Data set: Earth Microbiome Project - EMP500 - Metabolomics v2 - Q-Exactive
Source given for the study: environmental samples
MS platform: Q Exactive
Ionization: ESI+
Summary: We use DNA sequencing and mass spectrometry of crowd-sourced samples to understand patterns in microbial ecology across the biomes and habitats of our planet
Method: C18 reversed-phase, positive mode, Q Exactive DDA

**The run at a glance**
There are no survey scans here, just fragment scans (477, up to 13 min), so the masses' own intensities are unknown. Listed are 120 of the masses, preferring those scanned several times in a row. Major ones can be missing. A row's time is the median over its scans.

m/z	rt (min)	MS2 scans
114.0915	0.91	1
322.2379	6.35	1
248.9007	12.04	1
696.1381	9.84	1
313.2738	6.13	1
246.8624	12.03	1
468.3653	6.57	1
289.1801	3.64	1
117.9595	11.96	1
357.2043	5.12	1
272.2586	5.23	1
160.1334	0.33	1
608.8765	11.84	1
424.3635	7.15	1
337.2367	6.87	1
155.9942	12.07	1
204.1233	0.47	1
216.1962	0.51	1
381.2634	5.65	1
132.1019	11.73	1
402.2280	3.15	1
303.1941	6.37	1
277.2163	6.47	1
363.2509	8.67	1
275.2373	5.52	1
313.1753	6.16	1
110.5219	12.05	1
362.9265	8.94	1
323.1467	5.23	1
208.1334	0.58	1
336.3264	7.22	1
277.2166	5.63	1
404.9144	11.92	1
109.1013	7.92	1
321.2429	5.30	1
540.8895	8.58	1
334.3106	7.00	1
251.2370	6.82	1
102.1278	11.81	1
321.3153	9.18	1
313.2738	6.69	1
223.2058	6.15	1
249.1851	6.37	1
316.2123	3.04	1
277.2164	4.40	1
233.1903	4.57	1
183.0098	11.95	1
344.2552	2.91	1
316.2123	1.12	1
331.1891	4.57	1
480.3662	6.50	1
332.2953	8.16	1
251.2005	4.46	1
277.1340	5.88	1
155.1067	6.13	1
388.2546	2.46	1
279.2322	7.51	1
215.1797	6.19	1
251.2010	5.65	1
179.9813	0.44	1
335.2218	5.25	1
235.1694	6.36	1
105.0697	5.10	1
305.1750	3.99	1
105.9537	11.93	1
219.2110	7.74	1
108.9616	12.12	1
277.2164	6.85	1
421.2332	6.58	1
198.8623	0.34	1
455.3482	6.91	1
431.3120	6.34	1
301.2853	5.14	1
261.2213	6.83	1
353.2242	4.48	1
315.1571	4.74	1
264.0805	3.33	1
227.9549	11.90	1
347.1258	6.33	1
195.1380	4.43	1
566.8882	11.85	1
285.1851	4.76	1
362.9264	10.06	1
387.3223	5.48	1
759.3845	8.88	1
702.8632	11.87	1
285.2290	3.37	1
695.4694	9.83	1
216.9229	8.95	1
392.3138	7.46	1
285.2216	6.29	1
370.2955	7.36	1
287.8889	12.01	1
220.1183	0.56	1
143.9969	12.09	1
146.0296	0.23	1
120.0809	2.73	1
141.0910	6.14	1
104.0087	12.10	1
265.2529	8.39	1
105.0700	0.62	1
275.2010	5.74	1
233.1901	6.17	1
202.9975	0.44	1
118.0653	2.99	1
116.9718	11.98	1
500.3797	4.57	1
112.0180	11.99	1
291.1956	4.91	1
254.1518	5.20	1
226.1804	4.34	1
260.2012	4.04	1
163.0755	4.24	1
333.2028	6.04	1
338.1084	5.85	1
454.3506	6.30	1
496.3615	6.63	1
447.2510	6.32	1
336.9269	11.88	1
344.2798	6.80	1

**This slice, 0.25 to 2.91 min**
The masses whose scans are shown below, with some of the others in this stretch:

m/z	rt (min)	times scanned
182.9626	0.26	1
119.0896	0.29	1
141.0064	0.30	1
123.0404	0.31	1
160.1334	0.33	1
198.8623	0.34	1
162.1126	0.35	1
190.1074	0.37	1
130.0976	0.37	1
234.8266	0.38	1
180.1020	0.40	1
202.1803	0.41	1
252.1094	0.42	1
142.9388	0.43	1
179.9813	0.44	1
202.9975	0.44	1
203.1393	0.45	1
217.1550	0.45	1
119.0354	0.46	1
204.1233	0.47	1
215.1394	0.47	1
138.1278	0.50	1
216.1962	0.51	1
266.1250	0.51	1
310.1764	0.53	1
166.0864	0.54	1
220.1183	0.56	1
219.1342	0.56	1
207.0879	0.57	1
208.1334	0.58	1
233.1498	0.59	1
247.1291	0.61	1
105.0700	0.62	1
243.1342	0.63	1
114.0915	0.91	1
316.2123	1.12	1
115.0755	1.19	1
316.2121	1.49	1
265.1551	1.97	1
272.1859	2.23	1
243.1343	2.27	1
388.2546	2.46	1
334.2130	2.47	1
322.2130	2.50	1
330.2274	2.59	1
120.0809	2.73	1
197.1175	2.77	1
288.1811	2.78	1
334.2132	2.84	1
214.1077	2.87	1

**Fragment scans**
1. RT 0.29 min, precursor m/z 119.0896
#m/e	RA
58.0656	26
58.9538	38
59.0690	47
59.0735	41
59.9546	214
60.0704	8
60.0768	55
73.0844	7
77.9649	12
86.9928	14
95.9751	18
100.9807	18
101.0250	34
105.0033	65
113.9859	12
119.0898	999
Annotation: Mass differences fit C2H4O2 to 59.0690.

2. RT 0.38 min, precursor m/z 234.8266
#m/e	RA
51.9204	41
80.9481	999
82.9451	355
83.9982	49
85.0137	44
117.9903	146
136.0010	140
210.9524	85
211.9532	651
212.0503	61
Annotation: Likely inorganic or metal-containing ion.

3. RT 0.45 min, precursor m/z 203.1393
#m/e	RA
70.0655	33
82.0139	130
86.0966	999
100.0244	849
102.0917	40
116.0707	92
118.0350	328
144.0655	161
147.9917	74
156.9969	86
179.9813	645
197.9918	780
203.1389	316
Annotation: Likely formula C9H18N2O3 ([M+H]+, ion C9H19N2O3+). Much of the strong signal is not assigned to this ion.

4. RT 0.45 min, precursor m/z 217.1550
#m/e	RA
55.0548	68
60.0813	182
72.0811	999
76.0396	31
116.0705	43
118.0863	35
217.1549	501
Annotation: Composition C10H21N2O3+; not identified further. Class: Carboxylic acids and derivatives.
Annotated peaks:
- 217.1549: C10H21N2O3+ precursor
- 116.0705: C5H10NO2+ loss of C5H11NO
- 72.0811: C4H10N+ loss of C6H11NO3
- 60.0813: C3H10N+ loss of C7H11NO3
- 55.0548: C4H7+ loss of C6H14N2O3

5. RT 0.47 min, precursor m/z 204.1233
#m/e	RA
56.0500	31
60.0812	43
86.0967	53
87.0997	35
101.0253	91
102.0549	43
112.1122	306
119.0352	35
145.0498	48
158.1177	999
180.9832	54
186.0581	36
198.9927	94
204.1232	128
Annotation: Composition C9H18NO4+; not identified further. Class: Carboxylic acids and derivatives.
Annotated peaks:
- 204.1232: C9H18NO4+ precursor
- 158.1177: C8H16NO2+ loss of CH2O2
- 145.0498: C6H9O4+ loss of C3H9N
- 112.1122: C7H14N+ loss of C2H4O4
- 102.0549: C4H8NO2+ loss of C5H10O2
- 86.0967: C5H12N+ loss of C4H6O4
- 60.0812: C3H10N+ loss of C6H8O4

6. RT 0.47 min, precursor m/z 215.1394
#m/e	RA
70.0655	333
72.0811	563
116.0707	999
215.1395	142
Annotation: [M+H]+ of Valylproline (C10H18N2O3); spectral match. CC(C)C(N)C(=O)N1CCCC1C(=O)O.
Annotated peaks:
- 215.1395: C10H19N2O3+ precursor
- 116.0707: C5H10NO2+ (piece *N1CCCC1C(=O)O)
- 72.0811: C4H10N+ valine immonium
- 70.0655: C4H8N+ pyrrolinium (proline/pyrrolidine immonium)

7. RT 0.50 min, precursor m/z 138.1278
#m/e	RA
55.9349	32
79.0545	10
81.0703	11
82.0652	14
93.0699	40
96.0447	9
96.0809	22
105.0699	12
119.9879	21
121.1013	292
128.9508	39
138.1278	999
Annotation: Composition C9H16N+; not identified further.
Annotated peaks:
- 138.1278: C9H16N+ precursor
- 121.1013: C9H13+ loss of NH3
- 96.0809: C6H10N+ loss of C3H6
- 93.0699: C7H9+ loss of C2H7N
- 82.0652: C5H8N+ loss of C4H8

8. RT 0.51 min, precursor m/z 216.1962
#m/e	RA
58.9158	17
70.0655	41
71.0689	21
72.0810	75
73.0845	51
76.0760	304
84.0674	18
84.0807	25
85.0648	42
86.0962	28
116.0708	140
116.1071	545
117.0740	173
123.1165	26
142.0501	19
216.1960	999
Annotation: Likely formula C12H25NO2 ([M+H]+, ion C12H26NO2+).
Annotated peaks:
- 216.1960: C12H26NO2+ precursor
- 123.1165: C9H15+
- 116.1071: C6H14NO+ loss of C6H12O
- 116.0708: C5H10NO2+ loss of C7H16
- 86.0962: C5H12N+ loss of C7H14O2
- 85.0648: C5H9O+ loss of C7H17NO
- 84.0807: C5H10N+ loss of C7H16O2
- 76.0760: C3H10NO+ loss of C9H16O
- 72.0810: C4H10N+ loss of C8H16O2
- 70.0655: C4H8N+ loss of C8H18O2
Chance of each structure:
- 1-(2-hydroxypropyl)-2,2,6,6-tetramethylpiperidin-4-ol, CC(O)CN1C(C)(C)CC(O)CC1(C)C as [M+H]+ (15%)
- 1-(3-hydroxypropyl)-2,2,6,6-tetramethylpiperidin-4-ol, CC1(C)CC(O)CC(C)(C)N1CCCO as [M+H]+ (in silico) (8%)
- CC1(C)CC(O)CC(C)(C)[N+]1(C)CCO as [M]+ (3%)
- none of these (74%)

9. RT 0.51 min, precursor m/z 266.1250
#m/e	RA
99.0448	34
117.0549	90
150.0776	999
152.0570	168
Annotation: Likely formula C11H15N5O3 ([M+H]+, ion C11H16N5O3+). Class: Purine nucleosides.
Annotated peaks:
- 152.0570: C5H6N5O+ loss of C6H10O2
- 150.0776: C6H8N5+ loss of C5H8O3
- 117.0549: C5H9O3+ loss of C6H7N5

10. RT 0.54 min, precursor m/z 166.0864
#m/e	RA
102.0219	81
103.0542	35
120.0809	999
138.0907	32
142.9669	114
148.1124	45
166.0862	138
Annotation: Composition C9H12NO2+; not identified further.
Annotated peaks:
- 166.0862: C9H12NO2+ precursor
- 120.0809: C8H10N+ loss of CH2O2

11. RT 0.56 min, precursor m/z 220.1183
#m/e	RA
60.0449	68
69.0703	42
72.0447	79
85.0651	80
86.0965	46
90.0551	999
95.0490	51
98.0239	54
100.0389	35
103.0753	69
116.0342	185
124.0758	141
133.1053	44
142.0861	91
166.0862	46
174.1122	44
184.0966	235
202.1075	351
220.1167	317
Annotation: pantothenic acid, C9H17NO5, [M+H]+, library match (level 2). SMILES CC(C)(CO)C(O)C(=O)NCCC(=O)O Stereochemistry is not determined. Belongs to Organooxygen compounds.
Annotated peaks:
- 220.1167: C9H18NO5+ precursor
- 202.1075: C9H16NO4+ loss of H2O
- 184.0966: C9H14NO3+ loss of 2 H2O
- 174.1122: C8H16NO3+ loss of CH2O2
- 166.0862: C9H12NO2+ loss of 3 H2O
- 142.0861: C7H12NO2+ loss of C2H6O3
- 124.0758: C7H10NO+
- 116.0342: C4H6NO3+ (piece *C(=O)NCCC(=O)O)
- 103.0753: C5H11O2+ (piece *C(O)C(C)(C)CO)
- 100.0389: C4H6NO2+ loss of C5H12O3
- 98.0239: C4H4NO2+
- 95.0490: C6H7O+
- 90.0551: C3H8NO2+ loss of C6H10O3
- 86.0965: C5H12N+ loss of C4H6O5
- 85.0651: C5H9O+ loss of C4H9NO4
- 72.0447: C3H6NO+ loss of C6H12O4
- 69.0703: C5H9+ loss of C4H9NO5

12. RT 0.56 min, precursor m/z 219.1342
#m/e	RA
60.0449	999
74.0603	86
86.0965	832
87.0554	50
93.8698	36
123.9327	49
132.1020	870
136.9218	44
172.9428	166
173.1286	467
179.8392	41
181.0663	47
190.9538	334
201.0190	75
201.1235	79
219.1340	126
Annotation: Level 2: Serylleucine | C9H18N2O4 | [M+H]+ | CC(C)CC(NC(=O)C(N)CO)C(=O)O No standard was run, so an isomer is possible.
Annotated peaks:
- 219.1340: C9H19N2O4+ precursor
- 201.1235: C9H17N2O3+ loss of H2O
- 173.1286: C8H17N2O2+ loss of CH2O2
- 132.1020: C6H14NO2+ loss of C3H5NO2
- 87.0554: C3H7N2O+ loss of C6H12O3
- 86.0965: C5H12N+ loss of C4H7NO4
- 60.0449: C2H6NO+ loss of C7H13NO3

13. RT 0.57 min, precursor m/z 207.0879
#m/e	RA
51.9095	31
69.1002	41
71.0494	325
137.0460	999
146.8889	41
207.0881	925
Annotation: Likely formula C9H10N4O2 ([M+H]+, ion C9H11N4O2+).
Annotated peaks:
- 207.0881: C9H11N4O2+ precursor
- 137.0460: C5H5N4O+ loss of C4H6O
- 71.0494: C4H7O+ loss of C5H4N4O

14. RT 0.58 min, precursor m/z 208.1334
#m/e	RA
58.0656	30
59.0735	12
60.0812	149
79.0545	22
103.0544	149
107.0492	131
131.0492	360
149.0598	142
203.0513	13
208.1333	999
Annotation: Composition C12H18NO2+; not identified further.
Annotated peaks:
- 208.1333: C12H18NO2+ precursor
- 149.0598: C9H9O2+ loss of C3H9N
- 131.0492: C9H7O+
- 107.0492: C7H7O+ loss of C5H11NO
- 103.0544: C8H7+ loss of C4H11NO2
- 79.0545: C6H7+ loss of C6H11NO2
- 60.0812: C3H10N+ loss of C9H8O2
- 58.0656: C3H8N+ loss of C9H10O2

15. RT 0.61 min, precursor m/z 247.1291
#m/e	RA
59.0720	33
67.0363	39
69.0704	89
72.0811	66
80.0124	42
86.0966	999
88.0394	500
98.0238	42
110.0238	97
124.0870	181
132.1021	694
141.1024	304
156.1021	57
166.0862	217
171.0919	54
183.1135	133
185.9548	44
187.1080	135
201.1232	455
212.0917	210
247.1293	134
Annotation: [M+H]+ of C10H18N2O5. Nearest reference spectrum aspartylleucine, CC(C)CC(NC(=O)C(N)CC(=O)O)C(=O)O; the fit is partial, so an isomer is as likely. (Organic acids and derivatives / Carboxylic acids and derivatives).
Annotated peaks:
- 247.1293: C10H19N2O5+ precursor
- 212.0917: C10H14NO4+ loss of H2O + NH3
- 201.1232: C9H17N2O3+ loss of CH2O2
- 187.1080: C8H15N2O3+ loss of C2H4O2
- 183.1135: C9H15N2O2+ loss of CH2O2 + H2O
- 166.0862: C9H12NO2+
- 156.1021: C8H14NO2+ loss of C2H5NO3
- 141.1024: C7H13N2O+ loss of C3H6O4
- 132.1021: C6H14NO2+ loss of C4H5NO3
- 110.0238: C5H4NO2+
- 98.0238: C4H4NO2+ loss of C6H15NO3
- 88.0394: C3H6NO2+ loss of C7H13NO3
- 86.0966: C5H12N+ loss of C5H7NO5
- 72.0811: C4H10N+ loss of C6H9NO5
- 69.0704: C5H9+ loss of C5H10N2O5

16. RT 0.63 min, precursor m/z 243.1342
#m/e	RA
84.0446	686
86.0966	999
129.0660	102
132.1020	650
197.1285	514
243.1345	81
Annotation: Likely formula C11H18N2O4 ([M+H]+, ion C11H19N2O4+). Class: Carboxylic acids and derivatives.
Annotated peaks:
- 243.1345: C11H19N2O4+ precursor
- 197.1285: C10H17N2O2+ loss of CH2O2
- 132.1020: C6H14NO2+ loss of C5H5NO2
- 129.0660: C5H9N2O2+ loss of C6H10O2
- 86.0966: C5H12N+ loss of C6H7NO4
- 84.0446: C4H6NO+ loss of C7H13NO3
Chance of each structure for C11H18N2O4 [M+H]+:
- 3-(5-butan-2-yl-3,6-dioxopiperazin-2-yl)propanoic acid, CCC(C)C1NC(=O)C(CCC(=O)O)NC1=O (6%)
- PyroglutamylIsoleucine, CCC(C)C(NC(=O)C1CCC(=O)N1)C(=O)O (6%)
- Pyroglutamylleucine, CC(C)CC(NC(=O)C1CCC(=O)N1)C(=O)O (5%)
- none of these (83%)

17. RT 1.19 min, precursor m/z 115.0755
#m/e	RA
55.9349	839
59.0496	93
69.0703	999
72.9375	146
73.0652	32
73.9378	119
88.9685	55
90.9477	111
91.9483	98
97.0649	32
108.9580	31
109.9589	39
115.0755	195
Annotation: Likely formula C6H10O2 ([M+H]+, ion C6H11O2+). Much of the strong signal is not assigned to this ion.

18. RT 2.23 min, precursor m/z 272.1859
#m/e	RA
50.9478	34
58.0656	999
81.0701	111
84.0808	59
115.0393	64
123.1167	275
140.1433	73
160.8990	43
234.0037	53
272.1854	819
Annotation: Likely formula C14H25NO4 ([M+H]+, ion C14H26NO4+). Class: Fatty Acyls.
Annotated peaks:
- 272.1854: C14H26NO4+ precursor
- 140.1433: C9H18N+ loss of C5H8O4
- 123.1167: C9H15+ loss of C5H11NO4
- 115.0393: C5H7O3+ loss of C9H19NO
- 84.0808: C5H10N+ loss of C9H16O4
- 81.0701: C6H9+ loss of C8H17NO4
- 58.0656: C3H8N+
Chance of each structure for C14H25NO4 [M+H]+:
- COC(=O)CCC(=O)OC1CC(C)(C)NC(C)(C)C1 (25%)
- CC1(C)CC(OC(=O)CCCC(=O)O)CC(C)(C)N1 (23%)
- CC(CC(=O)OC1CC(C)(C)NC(C)(C)C1)C(=O)O (4%)
- none of these (48%)

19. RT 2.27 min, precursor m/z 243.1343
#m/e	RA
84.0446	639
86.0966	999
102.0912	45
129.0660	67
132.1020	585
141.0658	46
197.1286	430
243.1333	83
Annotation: Composition C11H19N2O4+; not identified further. Class: Carboxylic acids and derivatives.
Annotated peaks:
- 243.1333: C11H19N2O4+ precursor
- 197.1286: C10H17N2O2+ loss of CH2O2
- 141.0658: C6H9N2O2+ loss of C5H10O2
- 132.1020: C6H14NO2+ loss of C5H5NO2
- 129.0660: C5H9N2O2+ loss of C6H10O2
- 102.0912: C5H12NO+ loss of C6H7NO3
- 86.0966: C5H12N+ loss of C6H7NO4
- 84.0446: C4H6NO+ loss of C7H13NO3

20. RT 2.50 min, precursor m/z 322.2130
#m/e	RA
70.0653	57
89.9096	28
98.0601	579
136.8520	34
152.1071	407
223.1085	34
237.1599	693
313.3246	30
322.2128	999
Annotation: Likely formula C17H27N3O3 ([M+H]+, ion C17H28N3O3+).
Annotated peaks:
- 322.2128: C17H28N3O3+ precursor
- 237.1599: C13H21N2O2+ loss of C4H7NO
- 223.1085: C11H15N2O3+ loss of C6H13N
- 152.1071: C9H14NO+ loss of C8H14N2O2
- 98.0601: C5H8NO+
- 70.0653: C4H8N+

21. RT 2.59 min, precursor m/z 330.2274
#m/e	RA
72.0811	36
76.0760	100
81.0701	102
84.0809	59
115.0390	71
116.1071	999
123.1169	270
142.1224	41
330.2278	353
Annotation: Likely formula C17H31NO5 ([M+H]+, ion C17H32NO5+).
Annotated peaks:
- 330.2278: C17H32NO5+ precursor
- 142.1224: C8H16NO+ loss of C9H16O4
- 123.1169: C9H15+
- 116.1071: C6H14NO+
- 115.0390: C5H7O3+
- 84.0809: C5H10N+
- 81.0701: C6H9+
- 76.0760: C3H10NO+
Chance of each structure for C17H31NO5 [M+H]+:
- COCCN1C(C)(C)CC(OC(=O)CCCC(=O)O)CC1(C)C (in silico) (9%)
- COCCN1C(C)(C)CC(OC(=O)CCC(=O)OC)CC1(C)C (in silico) (6%)
- none of these (85%)

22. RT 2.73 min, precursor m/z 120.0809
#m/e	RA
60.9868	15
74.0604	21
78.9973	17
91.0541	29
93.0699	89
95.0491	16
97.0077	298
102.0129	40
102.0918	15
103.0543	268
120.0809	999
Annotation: Composition C8H10N+; not identified further.
Annotated peaks:
- 120.0809: C8H10N+ precursor
- 103.0543: C8H7+ loss of NH3
- 93.0699: C7H9+ loss of HCN
- 91.0541: C7H7+ loss of CH3N

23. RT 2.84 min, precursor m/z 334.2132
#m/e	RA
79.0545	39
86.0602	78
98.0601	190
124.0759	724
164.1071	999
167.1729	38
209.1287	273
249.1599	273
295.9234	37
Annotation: Likely formula C18H27N3O3 ([M+H]+, ion C18H28N3O3+).
Annotated peaks:
- 249.1599: C14H21N2O2+ loss of C4H7NO
- 209.1287: C11H17N2O2+ loss of C7H11NO
- 164.1071: C10H14NO+ loss of C8H14N2O2
- 124.0759: C7H10NO+
- 98.0601: C5H8NO+
- 86.0602: C4H8NO+
Chance of each structure for C18H27N3O3 [M+H]+:
- O=C1CCCN1C=CCC(CCN1CCCC1=O)N1CCCC1=O (in silico) (7%)
- O=C1CCCN1C1CC(N2CCCC2=O)CC(N2CCCC2=O)C1 (in silico) (3%)
- none of these (90%)

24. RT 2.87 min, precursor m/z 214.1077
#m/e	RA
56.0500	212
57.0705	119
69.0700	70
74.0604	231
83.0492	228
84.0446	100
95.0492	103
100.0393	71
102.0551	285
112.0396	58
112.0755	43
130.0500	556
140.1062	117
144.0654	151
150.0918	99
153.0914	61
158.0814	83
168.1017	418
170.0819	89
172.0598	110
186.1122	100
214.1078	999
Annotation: Composition C10H16NO4+; not identified further. Class: Carboxylic acids and derivatives.
Annotated peaks:
- 214.1078: C10H16NO4+ precursor
- 186.1122: C9H16NO3+ loss of CO
- 172.0598: C7H10NO4+ loss of C3H6
- 170.0819: C8H12NO3+ loss of C2H4O
- 168.1017: C9H14NO2+ loss of CH2O2
- 158.0814: C7H12NO3+ loss of C3H4O
- 153.0914: C9H13O2+ loss of CH3NO2
- 150.0918: C9H12NO+ loss of CH2O2 + H2O
- 144.0654: C6H10NO3+ loss of C4H6O
- 140.1062: C8H14NO+ loss of C2H2O3
- 130.0500: C5H8NO3+ loss of C5H8O
- 112.0755: C6H10NO+ loss of C4H6O3
- 112.0396: C5H6NO2+ loss of C5H10O2
- 102.0551: C4H8NO2+ loss of C6H8O2
- 100.0393: C4H6NO2+ loss of C6H10O2
- 95.0492: C6H7O+ loss of C4H9NO3
- 84.0446: C4H6NO+ loss of C6H10O3
- 83.0492: C5H7O+ loss of C5H9NO3
- 74.0604: C3H8NO+ loss of C7H8O3
- 69.0700: C5H9+ loss of C5H7NO4
- 57.0705: C4H9+ loss of C6H7NO4
- 56.0500: C3H6N+ loss of C7H10O4

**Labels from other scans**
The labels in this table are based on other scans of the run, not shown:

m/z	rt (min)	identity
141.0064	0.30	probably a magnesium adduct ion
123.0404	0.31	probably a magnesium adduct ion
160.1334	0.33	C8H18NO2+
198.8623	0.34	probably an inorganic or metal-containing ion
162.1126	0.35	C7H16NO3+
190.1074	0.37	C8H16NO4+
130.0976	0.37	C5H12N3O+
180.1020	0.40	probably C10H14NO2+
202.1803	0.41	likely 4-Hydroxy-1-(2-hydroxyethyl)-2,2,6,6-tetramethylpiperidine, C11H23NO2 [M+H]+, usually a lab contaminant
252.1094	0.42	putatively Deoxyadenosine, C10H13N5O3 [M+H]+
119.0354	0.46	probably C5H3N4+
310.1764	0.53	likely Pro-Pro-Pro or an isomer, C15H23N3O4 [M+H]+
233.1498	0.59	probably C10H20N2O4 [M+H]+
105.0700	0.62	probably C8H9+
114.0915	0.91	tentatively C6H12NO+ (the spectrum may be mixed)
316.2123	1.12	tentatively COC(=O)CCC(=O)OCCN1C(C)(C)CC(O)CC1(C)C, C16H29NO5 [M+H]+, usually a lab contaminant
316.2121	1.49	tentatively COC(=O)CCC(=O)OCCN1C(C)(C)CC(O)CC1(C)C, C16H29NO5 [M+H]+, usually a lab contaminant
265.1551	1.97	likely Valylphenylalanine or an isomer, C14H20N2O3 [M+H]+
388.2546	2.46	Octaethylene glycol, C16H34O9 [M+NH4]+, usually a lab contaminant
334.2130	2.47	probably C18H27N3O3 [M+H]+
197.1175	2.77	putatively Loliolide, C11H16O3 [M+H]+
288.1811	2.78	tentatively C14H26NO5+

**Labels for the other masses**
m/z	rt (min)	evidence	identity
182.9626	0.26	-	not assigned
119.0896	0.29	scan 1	not assigned
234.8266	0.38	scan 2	probably an inorganic or metal-containing ion
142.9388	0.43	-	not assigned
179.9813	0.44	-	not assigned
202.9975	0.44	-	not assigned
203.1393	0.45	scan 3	probably C9H18N2O3 [M+H]+ (the spectrum may be mixed)
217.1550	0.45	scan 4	C10H21N2O3+
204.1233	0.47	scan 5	C9H18NO4+
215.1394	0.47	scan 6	putatively Valylproline, C10H18N2O3 [M+H]+
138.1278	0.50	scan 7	C9H16N+
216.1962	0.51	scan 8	probably C12H25NO2 [M+H]+
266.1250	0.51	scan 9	probably C11H15N5O3 [M+H]+
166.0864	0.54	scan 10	C9H12NO2+
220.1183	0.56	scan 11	putatively pantothenic acid, C9H17NO5 [M+H]+
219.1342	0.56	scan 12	putatively Serylleucine or an isomer, C9H18N2O4 [M+H]+
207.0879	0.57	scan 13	probably C9H10N4O2 [M+H]+
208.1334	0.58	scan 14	C12H18NO2+
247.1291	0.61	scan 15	tentatively aspartylleucine or an isomer, C10H18N2O5 [M+H]+
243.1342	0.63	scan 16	probably C11H18N2O4 [M+H]+
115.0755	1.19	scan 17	probably C6H10O2 [M+H]+ (the spectrum may be mixed)
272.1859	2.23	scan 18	probably C14H25NO4 [M+H]+
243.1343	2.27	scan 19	C11H19N2O4+
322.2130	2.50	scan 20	probably C17H27N3O3 [M+H]+
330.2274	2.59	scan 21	probably C17H31NO5 [M+H]+
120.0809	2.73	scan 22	C8H10N+
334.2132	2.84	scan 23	probably C18H27N3O3 [M+H]+
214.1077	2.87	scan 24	C10H16NO4+